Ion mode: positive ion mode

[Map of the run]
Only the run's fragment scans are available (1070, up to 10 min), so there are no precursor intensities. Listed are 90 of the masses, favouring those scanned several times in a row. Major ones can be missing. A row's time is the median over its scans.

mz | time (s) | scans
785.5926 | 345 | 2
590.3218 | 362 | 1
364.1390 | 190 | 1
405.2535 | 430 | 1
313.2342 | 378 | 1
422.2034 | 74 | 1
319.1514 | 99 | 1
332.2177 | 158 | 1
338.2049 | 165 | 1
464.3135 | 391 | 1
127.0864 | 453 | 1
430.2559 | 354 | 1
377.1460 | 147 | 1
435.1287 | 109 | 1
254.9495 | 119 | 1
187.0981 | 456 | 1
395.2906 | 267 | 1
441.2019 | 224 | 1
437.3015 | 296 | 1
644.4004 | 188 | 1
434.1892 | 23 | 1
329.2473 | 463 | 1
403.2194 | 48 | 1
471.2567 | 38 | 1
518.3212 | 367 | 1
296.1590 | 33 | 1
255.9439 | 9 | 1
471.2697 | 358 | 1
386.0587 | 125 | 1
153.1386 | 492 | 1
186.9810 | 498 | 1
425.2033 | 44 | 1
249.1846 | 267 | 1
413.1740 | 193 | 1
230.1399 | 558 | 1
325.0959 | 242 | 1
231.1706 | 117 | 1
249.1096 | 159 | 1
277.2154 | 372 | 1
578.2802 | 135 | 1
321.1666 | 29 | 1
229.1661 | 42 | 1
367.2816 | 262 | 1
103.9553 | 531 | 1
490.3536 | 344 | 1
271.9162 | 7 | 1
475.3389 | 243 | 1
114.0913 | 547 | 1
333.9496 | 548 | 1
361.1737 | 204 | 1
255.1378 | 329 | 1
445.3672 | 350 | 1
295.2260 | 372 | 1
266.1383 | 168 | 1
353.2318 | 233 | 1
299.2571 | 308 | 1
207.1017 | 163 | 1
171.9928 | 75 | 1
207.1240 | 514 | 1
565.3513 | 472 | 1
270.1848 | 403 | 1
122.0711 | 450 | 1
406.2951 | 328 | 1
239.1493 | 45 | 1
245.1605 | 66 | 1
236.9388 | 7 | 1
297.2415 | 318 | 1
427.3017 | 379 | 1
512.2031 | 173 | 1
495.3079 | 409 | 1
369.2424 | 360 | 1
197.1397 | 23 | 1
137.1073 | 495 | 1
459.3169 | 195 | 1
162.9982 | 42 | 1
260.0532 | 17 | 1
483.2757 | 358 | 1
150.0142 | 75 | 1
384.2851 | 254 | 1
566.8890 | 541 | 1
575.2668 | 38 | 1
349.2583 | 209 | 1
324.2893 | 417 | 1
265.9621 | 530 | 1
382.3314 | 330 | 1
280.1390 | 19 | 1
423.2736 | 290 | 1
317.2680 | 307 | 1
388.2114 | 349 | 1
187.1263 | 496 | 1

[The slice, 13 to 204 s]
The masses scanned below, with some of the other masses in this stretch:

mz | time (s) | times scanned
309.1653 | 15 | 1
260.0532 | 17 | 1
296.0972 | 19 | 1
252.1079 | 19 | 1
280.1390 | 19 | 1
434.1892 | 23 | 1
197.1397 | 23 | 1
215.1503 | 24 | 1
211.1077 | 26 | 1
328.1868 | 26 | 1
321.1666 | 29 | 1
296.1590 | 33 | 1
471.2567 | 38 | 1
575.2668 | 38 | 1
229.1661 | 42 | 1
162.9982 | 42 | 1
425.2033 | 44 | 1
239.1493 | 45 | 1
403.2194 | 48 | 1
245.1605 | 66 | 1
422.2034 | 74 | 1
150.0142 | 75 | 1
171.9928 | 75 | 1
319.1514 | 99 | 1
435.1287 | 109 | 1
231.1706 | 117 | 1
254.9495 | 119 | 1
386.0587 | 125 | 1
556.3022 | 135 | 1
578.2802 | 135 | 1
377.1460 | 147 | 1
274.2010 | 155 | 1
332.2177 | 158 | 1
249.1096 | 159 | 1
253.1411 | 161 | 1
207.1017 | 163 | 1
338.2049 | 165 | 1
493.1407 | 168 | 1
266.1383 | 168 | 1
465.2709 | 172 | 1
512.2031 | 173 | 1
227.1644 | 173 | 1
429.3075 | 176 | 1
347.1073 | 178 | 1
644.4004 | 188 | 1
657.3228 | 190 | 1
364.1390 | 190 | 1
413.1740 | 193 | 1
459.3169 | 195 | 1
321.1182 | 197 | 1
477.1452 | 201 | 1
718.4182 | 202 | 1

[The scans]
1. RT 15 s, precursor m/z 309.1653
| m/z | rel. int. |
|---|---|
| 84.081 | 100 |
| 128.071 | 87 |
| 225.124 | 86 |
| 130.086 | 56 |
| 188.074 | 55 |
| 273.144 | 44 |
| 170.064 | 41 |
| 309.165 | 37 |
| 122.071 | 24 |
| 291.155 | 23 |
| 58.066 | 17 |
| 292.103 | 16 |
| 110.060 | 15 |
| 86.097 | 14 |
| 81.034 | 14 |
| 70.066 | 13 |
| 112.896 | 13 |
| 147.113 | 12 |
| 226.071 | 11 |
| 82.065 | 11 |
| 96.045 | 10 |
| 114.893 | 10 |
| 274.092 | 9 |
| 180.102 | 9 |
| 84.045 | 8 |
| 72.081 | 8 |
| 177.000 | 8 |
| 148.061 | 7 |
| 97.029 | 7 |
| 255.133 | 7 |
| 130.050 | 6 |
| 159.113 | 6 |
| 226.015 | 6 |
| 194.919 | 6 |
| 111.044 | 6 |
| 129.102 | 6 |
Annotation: Tentative: fructosyl-lysine (C12H24N2O7, [M+H]+), NC(CCCCNCC(=O)C(O)C(O)C(O)CO)C(=O)O, or a close isomer. Belongs to Organic acids and derivatives / Carboxylic acids and derivatives.
Peaks: m/z 309.165 C12H25N2O7+ (precursor); m/z 291.155 C12H23N2O6+ loss of H2O; m/z 273.144 C12H21N2O5+ loss of 2 H2O; m/z 255.133 C12H19N2O4+ loss of 3 H2O; m/z 225.124 C11H17N2O3+; m/z 180.102 C10H14NO2+; m/z 159.113 C7H15N2O2+; m/z 147.113 C6H15N2O2+; m/z 130.086 C6H12NO2+; m/z 128.071 C6H10NO2+; m/z 111.044 C6H7O2+; m/z 110.060 C6H8NO+; m/z 96.045 C5H6NO+; m/z 86.097 C5H12N+; m/z 84.081 C5H10N+; m/z 82.065 C5H8N+; m/z 81.034 C5H5O+

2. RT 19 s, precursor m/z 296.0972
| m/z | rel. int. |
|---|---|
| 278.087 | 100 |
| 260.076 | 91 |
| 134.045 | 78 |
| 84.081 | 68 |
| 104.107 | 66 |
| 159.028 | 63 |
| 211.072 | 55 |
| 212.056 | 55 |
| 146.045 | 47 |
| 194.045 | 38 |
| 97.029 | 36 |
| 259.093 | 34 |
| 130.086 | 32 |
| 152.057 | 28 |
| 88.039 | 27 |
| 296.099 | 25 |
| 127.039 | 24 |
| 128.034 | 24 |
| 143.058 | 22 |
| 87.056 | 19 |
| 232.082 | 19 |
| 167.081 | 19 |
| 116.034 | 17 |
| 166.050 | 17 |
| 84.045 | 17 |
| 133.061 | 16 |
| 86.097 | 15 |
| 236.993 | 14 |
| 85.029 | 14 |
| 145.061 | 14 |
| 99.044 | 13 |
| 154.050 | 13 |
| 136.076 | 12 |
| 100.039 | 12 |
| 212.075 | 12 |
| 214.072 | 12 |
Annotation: Ion C10H18NO9+, likely [M+H]+ of C10H17NO9; structure open. Estimated probability 0.97. Class: Carboxylic acids and derivatives.
Peaks: m/z 296.099 C10H18NO9+ (precursor); m/z 278.087 C10H16NO8+ loss of H2O; m/z 260.076 C10H14NO7+ loss of 2 H2O; m/z 232.082 C9H14NO6+ loss of CH2O2 + H2O; m/z 214.072 C9H12NO5+; m/z 212.056 C9H10NO5+; m/z 194.045 C9H8NO4+; m/z 166.050 C8H8NO3+; m/z 159.028 C6H7O5+; m/z 154.050 C7H8NO3+; m/z 146.045 C5H8NO4+; m/z 136.076 C8H10NO+; m/z 134.045 C4H8NO4+; m/z 130.086 C6H12NO2+; m/z 128.034 C5H6NO3+; m/z 127.039 C6H7O3+; m/z 116.034 C4H6NO3+; m/z 104.107 C5H14NO+; m/z 100.039 C4H6NO2+; m/z 99.044 C5H7O2+; m/z 97.029 C5H5O2+; m/z 88.039 C3H6NO2+; m/z 86.097 C5H12N+; m/z 85.029 C4H5O2+; m/z 84.081 C5H10N+; m/z 84.045 C4H6NO+
Ranked candidates for C10H17NO9 [M+H]+: O=C(O)CC(NCC1(O)OC(CO)C(O)C1O)C(=O)O 11%; O=C(O)CC(NCC(=O)C(O)C(O)C(O)CO)C(=O)O 5%; other 84%

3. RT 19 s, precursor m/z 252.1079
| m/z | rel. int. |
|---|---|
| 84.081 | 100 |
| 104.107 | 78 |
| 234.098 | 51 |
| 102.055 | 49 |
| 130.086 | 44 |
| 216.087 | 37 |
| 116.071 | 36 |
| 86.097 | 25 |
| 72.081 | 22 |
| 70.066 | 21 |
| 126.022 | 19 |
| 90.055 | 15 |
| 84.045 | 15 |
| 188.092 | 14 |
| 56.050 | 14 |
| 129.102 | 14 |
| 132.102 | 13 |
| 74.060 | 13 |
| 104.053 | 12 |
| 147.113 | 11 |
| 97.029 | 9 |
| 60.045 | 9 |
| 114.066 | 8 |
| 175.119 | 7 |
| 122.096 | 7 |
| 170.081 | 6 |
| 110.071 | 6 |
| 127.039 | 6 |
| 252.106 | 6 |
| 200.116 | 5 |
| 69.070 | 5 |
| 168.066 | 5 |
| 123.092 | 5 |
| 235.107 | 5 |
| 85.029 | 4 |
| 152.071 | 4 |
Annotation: Ion C9H18NO7+, likely [M+H]+ of C9H17NO7; structure open. Estimated probability 0.96.
Peaks: m/z 252.106 C9H18NO7+ (precursor); m/z 234.098 C9H16NO6+ loss of H2O; m/z 216.087 C9H14NO5+ loss of 2 H2O; m/z 188.092 C8H14NO4+ loss of CH2O2 + H2O; m/z 170.081 C8H12NO3+; m/z 168.066 C8H10NO3+; m/z 152.071 C8H10NO2+; m/z 132.102 C6H14NO2+; m/z 130.086 C6H12NO2+; m/z 127.039 C6H7O3+; m/z 122.096 C8H12N+; m/z 116.071 C5H10NO2+; m/z 104.107 C5H14NO+; m/z 102.055 C4H8NO2+; m/z 97.029 C5H5O2+; m/z 90.055 C3H8NO2+; m/z 86.097 C5H12N+; m/z 85.029 C4H5O2+; m/z 84.081 C5H10N+; m/z 84.045 C4H6NO+; m/z 74.060 C3H8NO+; m/z 72.081 C4H10N+; m/z 70.066 C4H8N+; m/z 69.070 C5H9+; m/z 60.045 C2H6NO+; m/z 56.050 C3H6N+
Ranked candidates for C9H17NO7 [M+H]+: CC(NC(C=O)C(O)C(O)C(O)CO)C(=O)O 7%; CC(OC(C(N)C=O)C(O)C(O)CO)C(=O)O 5%; other 88%

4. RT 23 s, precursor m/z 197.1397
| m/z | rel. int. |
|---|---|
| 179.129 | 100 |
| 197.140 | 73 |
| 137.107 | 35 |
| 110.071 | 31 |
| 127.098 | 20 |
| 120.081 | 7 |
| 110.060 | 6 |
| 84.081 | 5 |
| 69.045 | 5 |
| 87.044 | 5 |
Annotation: Ion formula C9H17N4O+; adduct and structure open. Estimated probability 0.93.
Peaks: m/z 197.140 C9H17N4O+ (precursor); m/z 179.129 C9H15N4+ loss of H2O; m/z 137.107 C8H13N2+ loss of CH4N2O; m/z 127.098 C5H11N4+ loss of C4H6O; m/z 120.081 C8H10N+ loss of CH7N3O; m/z 110.071 C5H8N3+ loss of C4H9NO; m/z 110.060 C6H8NO+ loss of C3H9N3; m/z 84.081 C5H10N+; m/z 69.045 C3H5N2+

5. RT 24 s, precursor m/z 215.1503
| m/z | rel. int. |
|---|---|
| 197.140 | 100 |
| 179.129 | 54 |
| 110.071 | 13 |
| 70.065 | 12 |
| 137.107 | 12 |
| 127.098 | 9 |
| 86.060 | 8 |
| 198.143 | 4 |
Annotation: Ion C9H19N4O2+, likely [M+H]+ of C9H18N4O2; structure open. Estimated probability 0.84.
Peaks: m/z 197.140 C9H17N4O+ loss of H2O; m/z 179.129 C9H15N4+ loss of 2 H2O; m/z 137.107 C8H13N2+ loss of CH6N2O2; m/z 127.098 C5H11N4+ loss of C4H8O2; m/z 110.071 C5H8N3+; m/z 86.060 C4H8NO+; m/z 70.065 C4H8N+
Ranked candidates for C9H18N4O2 [M+H]+: CCCC(=O)NC(C=O)CCN=C(N)N (in silico) 12%; CC=CNC(CCCN=C(N)N)C(=O)O 4%; other 84%

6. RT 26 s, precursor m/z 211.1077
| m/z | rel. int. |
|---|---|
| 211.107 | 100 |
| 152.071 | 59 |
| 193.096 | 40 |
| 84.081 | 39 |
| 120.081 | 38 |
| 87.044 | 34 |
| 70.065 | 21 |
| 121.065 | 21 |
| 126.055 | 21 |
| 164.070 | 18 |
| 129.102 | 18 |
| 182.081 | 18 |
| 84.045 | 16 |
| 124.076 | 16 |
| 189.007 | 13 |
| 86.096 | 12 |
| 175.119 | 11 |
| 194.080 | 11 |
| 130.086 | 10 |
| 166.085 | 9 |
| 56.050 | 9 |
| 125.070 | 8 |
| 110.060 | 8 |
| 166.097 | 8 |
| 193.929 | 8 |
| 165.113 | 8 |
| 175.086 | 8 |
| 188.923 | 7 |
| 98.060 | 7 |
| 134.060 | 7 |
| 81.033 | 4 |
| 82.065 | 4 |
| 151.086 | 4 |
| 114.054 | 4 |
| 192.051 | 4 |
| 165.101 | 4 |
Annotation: Ion formula C10H15N2O3+; adduct and structure open. Estimated probability 0.99.
Peaks: m/z 211.107 C10H15N2O3+ (precursor); m/z 193.096 C10H13N2O2+ loss of H2O; m/z 182.081 C9H12NO3+ loss of CH3N; m/z 175.086 C10H11N2O+ loss of 2 H2O; m/z 164.070 C9H10NO2+ loss of CH5NO; m/z 152.071 C8H10NO2+ loss of C2H5NO; m/z 151.086 C8H11N2O+ loss of C2H4O2; m/z 134.060 C8H8NO+ loss of C2H7NO2; m/z 130.086 C6H12NO2+ loss of C4H3NO; m/z 129.102 C6H13N2O+ loss of C4H2O2; m/z 126.055 C6H8NO2+ loss of C4H7NO; m/z 125.070 C6H9N2O+ loss of C4H6O2; m/z 124.076 C7H10NO+ loss of C3H5NO2; m/z 121.065 C8H9O+ loss of C2H6N2O2; m/z 120.081 C8H10N+ loss of C2H5NO3; m/z 114.054 C5H8NO2+ loss of C5H7NO; m/z 110.060 C6H8NO+; m/z 98.060 C5H8NO+; m/z 87.044 C4H7O2+; m/z 86.096 C5H12N+; m/z 84.081 C5H10N+; m/z 84.045 C4H6NO+; m/z 82.065 C5H8N+; m/z 81.033 C5H5O+; m/z 70.065 C4H8N+; m/z 56.050 C3H6N+

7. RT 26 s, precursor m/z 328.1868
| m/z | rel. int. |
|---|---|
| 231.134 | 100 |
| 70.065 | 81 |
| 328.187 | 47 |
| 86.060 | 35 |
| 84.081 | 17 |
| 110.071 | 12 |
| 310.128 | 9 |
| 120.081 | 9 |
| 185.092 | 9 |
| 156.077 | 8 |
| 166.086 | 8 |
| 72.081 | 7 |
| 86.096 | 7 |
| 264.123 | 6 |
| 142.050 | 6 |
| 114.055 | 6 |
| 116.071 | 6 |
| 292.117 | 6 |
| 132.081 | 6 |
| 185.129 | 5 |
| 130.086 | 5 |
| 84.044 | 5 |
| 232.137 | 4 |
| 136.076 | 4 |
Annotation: Ion C15H26N3O5+, likely [M+H]+ of C15H25N3O5; structure open. Estimated probability 0.99. Class: Carboxylic acids and derivatives.
Peaks: m/z 328.187 C15H26N3O5+ (precursor); m/z 264.123 C14H18NO4+; m/z 231.134 C10H19N2O4+ loss of C5H7NO; m/z 185.129 C9H17N2O2+; m/z 185.092 C8H13N2O3+; m/z 166.086 C9H12NO2+; m/z 156.077 C6H10N3O2+; m/z 142.050 C6H8NO3+; m/z 136.076 C8H10NO+; m/z 132.081 C9H10N+; m/z 130.086 C6H12NO2+; m/z 120.081 C8H10N+; m/z 116.071 C5H10NO2+; m/z 114.055 C5H8NO2+; m/z 110.071 C5H8N3+; m/z 86.096 C5H12N+; m/z 86.060 C4H8NO+; m/z 84.081 C5H10N+; m/z 84.044 C4H6NO+; m/z 72.081 C4H10N+; m/z 70.065 C4H8N+
Ranked candidates for C15H25N3O5 [M+H]+: CC(C)C(NC(=O)C1CC(O)CN1C(=O)C1CCCN1)C(=O)O (in silico) 20%; other 80%

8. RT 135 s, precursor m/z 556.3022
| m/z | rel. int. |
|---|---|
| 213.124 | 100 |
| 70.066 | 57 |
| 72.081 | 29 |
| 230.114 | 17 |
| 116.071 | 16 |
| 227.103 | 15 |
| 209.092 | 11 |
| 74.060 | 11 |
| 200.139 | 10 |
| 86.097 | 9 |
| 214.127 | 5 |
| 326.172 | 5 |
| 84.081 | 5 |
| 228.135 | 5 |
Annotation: Small ions: 116.071 C5H10NO2+, 86.097 C5H12N+, 84.081 C5H10N+, 74.060 C3H8NO+, 72.081 C4H10N+, 70.066 C4H8N+. Ranked ion formulas (unconfirmed): C30H42N3O7+, score 0.23. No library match.

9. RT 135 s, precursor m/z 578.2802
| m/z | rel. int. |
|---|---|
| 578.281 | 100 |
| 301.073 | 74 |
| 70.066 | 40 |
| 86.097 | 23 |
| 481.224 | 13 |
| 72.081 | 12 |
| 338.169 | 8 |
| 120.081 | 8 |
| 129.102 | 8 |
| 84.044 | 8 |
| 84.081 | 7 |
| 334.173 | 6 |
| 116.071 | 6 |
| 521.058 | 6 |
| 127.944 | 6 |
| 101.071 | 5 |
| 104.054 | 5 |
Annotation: Ion C25H41N5NaO9+, likely [M+Na]+ of C25H41N5O9; structure open. Another ion of the same compound would help confirm this. Estimated probability 0.82.
Peaks: m/z 578.281 C25H41N5NaO9+ (precursor); m/z 338.169 C14H25N3NaO5+; m/z 129.102 C6H13N2O+; m/z 120.081 C8H10N+; m/z 116.071 C5H10NO2+; m/z 101.071 C4H9N2O+; m/z 86.097 C5H12N+; m/z 84.081 C5H10N+; m/z 84.044 C4H6NO+; m/z 72.081 C4H10N+; m/z 70.066 C4H8N+

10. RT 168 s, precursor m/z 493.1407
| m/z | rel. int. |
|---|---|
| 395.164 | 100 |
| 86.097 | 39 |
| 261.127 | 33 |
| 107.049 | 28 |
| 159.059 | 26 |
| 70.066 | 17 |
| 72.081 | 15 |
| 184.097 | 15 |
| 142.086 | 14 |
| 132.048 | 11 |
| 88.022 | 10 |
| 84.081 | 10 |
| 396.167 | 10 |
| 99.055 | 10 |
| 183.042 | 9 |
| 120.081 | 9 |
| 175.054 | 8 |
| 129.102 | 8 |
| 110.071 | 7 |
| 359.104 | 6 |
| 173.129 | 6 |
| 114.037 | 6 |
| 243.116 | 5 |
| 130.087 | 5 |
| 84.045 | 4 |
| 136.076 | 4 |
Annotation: Precursor loses H3PO4 to 395.164. Small ions: 173.129 C8H17N2O2+, 142.086 C7H12NO2+, 129.102 C6H13N2O+, 120.081 C8H10N+, 110.071 C5H8N3+, 107.049 C7H7O+, 99.055 C4H7N2O+, 86.097 C5H12N+, 84.081 C5H10N+, 72.081 C4H10N+, 70.066 C4H8N+. No formula scored well. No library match.

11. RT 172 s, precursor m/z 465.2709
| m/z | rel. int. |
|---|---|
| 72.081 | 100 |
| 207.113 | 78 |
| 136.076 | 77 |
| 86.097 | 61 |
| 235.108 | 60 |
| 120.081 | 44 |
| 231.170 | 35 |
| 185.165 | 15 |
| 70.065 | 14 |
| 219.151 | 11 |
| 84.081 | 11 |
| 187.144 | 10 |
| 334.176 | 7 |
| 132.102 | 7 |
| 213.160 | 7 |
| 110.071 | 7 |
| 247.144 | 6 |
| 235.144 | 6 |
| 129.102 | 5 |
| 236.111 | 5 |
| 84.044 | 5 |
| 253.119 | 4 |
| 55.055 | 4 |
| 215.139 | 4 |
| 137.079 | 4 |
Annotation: Ion C23H37N4O6+, likely [M+H]+ of C23H36N4O6; structure open. Estimated probability 0.98.
Peaks: m/z 334.176 C17H24N3O4+; m/z 253.119 C12H17N2O4+; m/z 247.144 C14H19N2O2+; m/z 235.144 C13H19N2O2+; m/z 235.108 C12H15N2O3+; m/z 231.170 C11H23N2O3+; m/z 215.139 C10H19N2O3+; m/z 213.160 C11H21N2O2+; m/z 207.113 C11H15N2O2+; m/z 187.144 C9H19N2O2+; m/z 185.165 C10H21N2O+; m/z 136.076 C8H10NO+; m/z 132.102 C6H14NO2+; m/z 129.102 C6H13N2O+; m/z 120.081 C8H10N+; m/z 110.071 C5H8N3+; m/z 86.097 C5H12N+; m/z 84.081 C5H10N+; m/z 84.044 C4H6NO+; m/z 72.081 C4H10N+; m/z 70.065 C4H8N+; m/z 55.055 C4H7+

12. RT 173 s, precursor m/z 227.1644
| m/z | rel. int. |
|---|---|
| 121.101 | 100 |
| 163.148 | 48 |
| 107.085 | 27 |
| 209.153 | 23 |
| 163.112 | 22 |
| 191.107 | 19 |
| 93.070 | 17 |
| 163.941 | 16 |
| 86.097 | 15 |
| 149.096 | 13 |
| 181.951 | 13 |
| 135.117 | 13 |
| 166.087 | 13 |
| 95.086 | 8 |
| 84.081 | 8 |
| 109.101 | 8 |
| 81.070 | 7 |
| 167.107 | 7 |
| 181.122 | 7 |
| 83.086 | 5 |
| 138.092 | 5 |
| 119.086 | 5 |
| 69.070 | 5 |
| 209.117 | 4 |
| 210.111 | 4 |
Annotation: Level 4: C13H23O3+.
Peaks: m/z 209.153 C13H21O2+ loss of H2O; m/z 181.122 C11H17O2+ loss of C2H6O; m/z 167.107 C10H15O2+ loss of C3H8O; m/z 163.148 C12H19+ loss of CH2O2 + H2O; m/z 163.112 C11H15O+; m/z 149.096 C10H13O+; m/z 135.117 C10H15+ loss of C3H8O3; m/z 121.101 C9H13+; m/z 119.086 C9H11+; m/z 109.101 C8H13+; m/z 107.085 C8H11+; m/z 95.086 C7H11+; m/z 93.070 C7H9+; m/z 83.086 C6H11+; m/z 81.070 C6H9+; m/z 69.070 C5H9+

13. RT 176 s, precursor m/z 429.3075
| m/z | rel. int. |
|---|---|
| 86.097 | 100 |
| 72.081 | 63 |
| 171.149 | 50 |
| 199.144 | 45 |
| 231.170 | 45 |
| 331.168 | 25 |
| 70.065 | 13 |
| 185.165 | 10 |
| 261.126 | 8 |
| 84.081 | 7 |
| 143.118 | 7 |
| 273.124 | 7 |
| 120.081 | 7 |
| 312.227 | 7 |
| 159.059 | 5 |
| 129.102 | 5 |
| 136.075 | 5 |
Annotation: Ion C21H41N4O5+, likely [M+H]+ of C21H40N4O5; structure open. Estimated probability 0.98.
Peaks: m/z 231.170 C11H23N2O3+; m/z 199.144 C10H19N2O2+; m/z 185.165 C10H21N2O+; m/z 171.149 C9H19N2O+; m/z 143.118 C7H15N2O+; m/z 136.075 C8H10NO+; m/z 129.102 C6H13N2O+; m/z 120.081 C8H10N+; m/z 86.097 C5H12N+; m/z 84.081 C5H10N+; m/z 72.081 C4H10N+; m/z 70.065 C4H8N+
Ranked candidates for C21H40N4O5 [M+H]+: CC(C)CC(NC(=O)C(NC(=O)C(N)C(C)C)C(C)C)C(=O)NC(C(=O)O)C(C)C (in silico) 9%; CCC(C)C(NC(=O)C(NC(=O)C(N)C(C)C)C(C)C)C(=O)NC(C(=O)O)C(C)C (in silico) 3%; other 88%

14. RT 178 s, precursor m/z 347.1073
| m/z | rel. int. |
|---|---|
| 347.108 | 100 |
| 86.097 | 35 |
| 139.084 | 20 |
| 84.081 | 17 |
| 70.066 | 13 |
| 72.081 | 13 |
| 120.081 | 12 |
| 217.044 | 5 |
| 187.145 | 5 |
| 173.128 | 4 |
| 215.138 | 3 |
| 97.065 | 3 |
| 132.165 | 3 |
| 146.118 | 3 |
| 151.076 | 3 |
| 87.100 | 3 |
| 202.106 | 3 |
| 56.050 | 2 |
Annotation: Small ions: 151.076 C9H11O2+, 146.118 C7H16NO2+, 120.081 C8H10N+, 97.065 C6H9O+, 86.097 C5H12N+, 84.081 C5H10N+, 72.081 C4H10N+, 70.066 C4H8N+, 56.050 C3H6N+. No formula scored well. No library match.

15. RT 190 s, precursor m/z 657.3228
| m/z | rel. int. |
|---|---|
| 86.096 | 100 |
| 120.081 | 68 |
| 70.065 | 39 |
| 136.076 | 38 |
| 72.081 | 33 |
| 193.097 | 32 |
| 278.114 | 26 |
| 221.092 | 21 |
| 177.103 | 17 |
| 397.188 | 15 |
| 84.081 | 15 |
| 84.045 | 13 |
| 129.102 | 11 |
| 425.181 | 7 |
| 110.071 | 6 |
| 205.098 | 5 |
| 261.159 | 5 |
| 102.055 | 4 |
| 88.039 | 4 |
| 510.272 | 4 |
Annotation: Ion C32H45N6O9+, likely [M+H]+ of C32H44N6O9; structure open. Estimated probability 0.99. Class: Polypeptides.
Peaks: m/z 397.188 C21H25N4O4+; m/z 278.114 C13H16N3O4+; m/z 261.159 C15H21N2O2+; m/z 221.092 C11H13N2O3+; m/z 205.098 C11H13N2O2+; m/z 193.097 C10H13N2O2+; m/z 177.103 C10H13N2O+; m/z 136.076 C8H10NO+; m/z 129.102 C6H13N2O+; m/z 120.081 C8H10N+; m/z 110.071 C5H8N3+; m/z 102.055 C4H8NO2+; m/z 88.039 C3H6NO2+; m/z 86.096 C5H12N+; m/z 84.081 C5H10N+; m/z 84.045 C4H6NO+; m/z 72.081 C4H10N+; m/z 70.065 C4H8N+

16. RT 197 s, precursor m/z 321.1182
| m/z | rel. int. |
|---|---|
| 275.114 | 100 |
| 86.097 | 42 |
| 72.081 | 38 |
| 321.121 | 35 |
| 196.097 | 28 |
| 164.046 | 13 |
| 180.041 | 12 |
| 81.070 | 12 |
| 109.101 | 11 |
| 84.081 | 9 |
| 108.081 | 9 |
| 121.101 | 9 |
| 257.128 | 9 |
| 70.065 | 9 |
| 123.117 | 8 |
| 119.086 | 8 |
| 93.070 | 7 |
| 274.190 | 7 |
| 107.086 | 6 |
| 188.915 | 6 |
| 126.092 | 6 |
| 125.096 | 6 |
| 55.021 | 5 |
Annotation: Ion C14H17N4O5+, likely [M+H]+ of C14H16N4O5; structure open. Estimated probability 0.74. Class: Carboxylic acids and derivatives. This scan alone may not settle the call.
Peaks: m/z 321.121 C14H17N4O5+ (precursor); m/z 275.114 C13H15N4O3+ loss of CH2O2; m/z 196.097 C10H14NO3+; m/z 180.041 C7H6N3O3+; m/z 164.046 C7H6N3O2+; m/z 126.092 C7H12NO+; m/z 125.096 C8H13O+; m/z 121.101 C9H13+; m/z 119.086 C9H11+; m/z 109.101 C8H13+; m/z 108.081 C7H10N+; m/z 107.086 C8H11+; m/z 93.070 C7H9+; m/z 86.097 C5H12N+; m/z 84.081 C5H10N+; m/z 81.070 C6H9+; m/z 72.081 C4H10N+; m/z 70.065 C4H8N+

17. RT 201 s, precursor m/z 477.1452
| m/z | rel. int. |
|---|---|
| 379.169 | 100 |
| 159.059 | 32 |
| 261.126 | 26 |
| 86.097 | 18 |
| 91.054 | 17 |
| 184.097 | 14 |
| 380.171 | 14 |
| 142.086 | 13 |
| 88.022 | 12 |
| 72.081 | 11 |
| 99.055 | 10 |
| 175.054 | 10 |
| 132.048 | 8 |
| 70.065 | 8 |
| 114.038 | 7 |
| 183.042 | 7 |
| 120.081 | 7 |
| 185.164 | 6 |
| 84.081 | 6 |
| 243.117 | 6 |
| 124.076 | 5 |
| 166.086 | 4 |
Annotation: Ion C19H30N2O8PS+, likely [M+H]+ of C19H29N2O8PS; structure open. Estimated probability 0.97. Class: Carboxylic acids and derivatives.
Peaks: m/z 379.169 C19H27N2O4S+ loss of H3PO4; m/z 185.164 C10H21N2O+; m/z 184.097 C9H14NO3+; m/z 183.042 C5H12O5P+; m/z 166.086 C9H12NO2+; m/z 159.059 C6H11N2OS+; m/z 142.086 C7H12NO2+; m/z 132.048 C5H10NOS+; m/z 124.076 C7H10NO+; m/z 120.081 C8H10N+; m/z 114.038 C5H8NS+; m/z 99.055 C4H7N2O+; m/z 91.054 C7H7+; m/z 88.022 C3H6NS+; m/z 86.097 C5H12N+; m/z 84.081 C5H10N+; m/z 72.081 C4H10N+; m/z 70.065 C4H8N+
Ranked candidates for C19H29N2O8PS [M+H]+: CC(C)(COP(=O)(O)O)C(O)C(=O)NCCC(=O)NCCSC(=O)Cc1ccccc1 (in silico) 22%; other 78%

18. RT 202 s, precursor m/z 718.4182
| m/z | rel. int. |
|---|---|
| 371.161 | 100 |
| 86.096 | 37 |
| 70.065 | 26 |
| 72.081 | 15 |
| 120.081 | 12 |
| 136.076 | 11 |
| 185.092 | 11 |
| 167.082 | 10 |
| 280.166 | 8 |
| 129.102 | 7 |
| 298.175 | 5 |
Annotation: Small ions: 129.102 C6H13N2O+, 120.081 C8H10N+, 86.096 C5H12N+, 72.081 C4H10N+, 70.065 C4H8N+. No formula scored well. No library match.

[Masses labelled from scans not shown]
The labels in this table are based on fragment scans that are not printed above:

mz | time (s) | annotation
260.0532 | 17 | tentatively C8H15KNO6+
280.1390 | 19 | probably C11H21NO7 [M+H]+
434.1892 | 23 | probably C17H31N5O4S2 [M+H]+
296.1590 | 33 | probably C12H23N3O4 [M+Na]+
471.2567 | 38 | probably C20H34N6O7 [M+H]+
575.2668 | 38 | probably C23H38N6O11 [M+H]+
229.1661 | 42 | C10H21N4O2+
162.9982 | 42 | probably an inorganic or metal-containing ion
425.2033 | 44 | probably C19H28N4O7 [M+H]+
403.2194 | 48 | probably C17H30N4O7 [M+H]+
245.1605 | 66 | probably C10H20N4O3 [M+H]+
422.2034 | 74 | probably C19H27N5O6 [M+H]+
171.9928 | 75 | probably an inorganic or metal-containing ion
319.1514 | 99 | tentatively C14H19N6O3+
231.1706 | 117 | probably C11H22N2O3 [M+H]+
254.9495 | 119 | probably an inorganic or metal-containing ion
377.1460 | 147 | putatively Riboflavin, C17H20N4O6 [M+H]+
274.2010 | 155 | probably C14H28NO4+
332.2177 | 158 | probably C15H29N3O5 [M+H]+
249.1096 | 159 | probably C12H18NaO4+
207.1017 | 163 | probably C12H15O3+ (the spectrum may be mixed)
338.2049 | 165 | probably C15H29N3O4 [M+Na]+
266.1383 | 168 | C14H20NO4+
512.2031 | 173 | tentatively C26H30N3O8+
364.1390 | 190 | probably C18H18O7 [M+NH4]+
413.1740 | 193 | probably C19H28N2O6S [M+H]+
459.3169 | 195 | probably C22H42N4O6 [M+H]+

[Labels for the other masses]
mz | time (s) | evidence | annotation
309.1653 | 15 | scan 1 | tentatively fructosyl-lysine or an isomer, C12H24N2O7 [M+H]+
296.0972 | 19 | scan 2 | probably C10H17NO9 [M+H]+
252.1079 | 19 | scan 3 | probably C9H17NO7 [M+H]+
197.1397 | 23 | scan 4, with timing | probably [M+H-H2O]+ of the molecule that gives 215.1503 (C9H18N4O2)
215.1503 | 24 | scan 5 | probably C9H18N4O2 [M+H]+
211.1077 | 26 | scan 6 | C10H15N2O3+
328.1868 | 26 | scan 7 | probably C15H25N3O5 [M+H]+
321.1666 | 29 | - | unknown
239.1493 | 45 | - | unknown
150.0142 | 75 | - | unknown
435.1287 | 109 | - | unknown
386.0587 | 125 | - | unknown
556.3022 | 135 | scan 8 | unknown
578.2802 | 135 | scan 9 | probably C25H41N5O9 [M+Na]+
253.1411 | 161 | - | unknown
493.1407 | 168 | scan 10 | unknown
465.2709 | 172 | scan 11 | probably C23H36N4O6 [M+H]+
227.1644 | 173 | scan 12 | C13H23O3+
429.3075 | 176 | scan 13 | probably C21H40N4O5 [M+H]+
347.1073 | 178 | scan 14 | unknown
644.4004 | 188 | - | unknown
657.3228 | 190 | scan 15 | probably C32H44N6O9 [M+H]+
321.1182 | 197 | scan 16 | probably C14H16N4O5 [M+H]+
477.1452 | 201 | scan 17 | probably C19H29N2O8PS [M+H]+
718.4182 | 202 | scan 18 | unknown

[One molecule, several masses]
- At 24 s, 2 masses probably come from one molecule, C9H18N4O2: 215.1503 [M+H]+ and 197.1397 [M+H-H2O]+.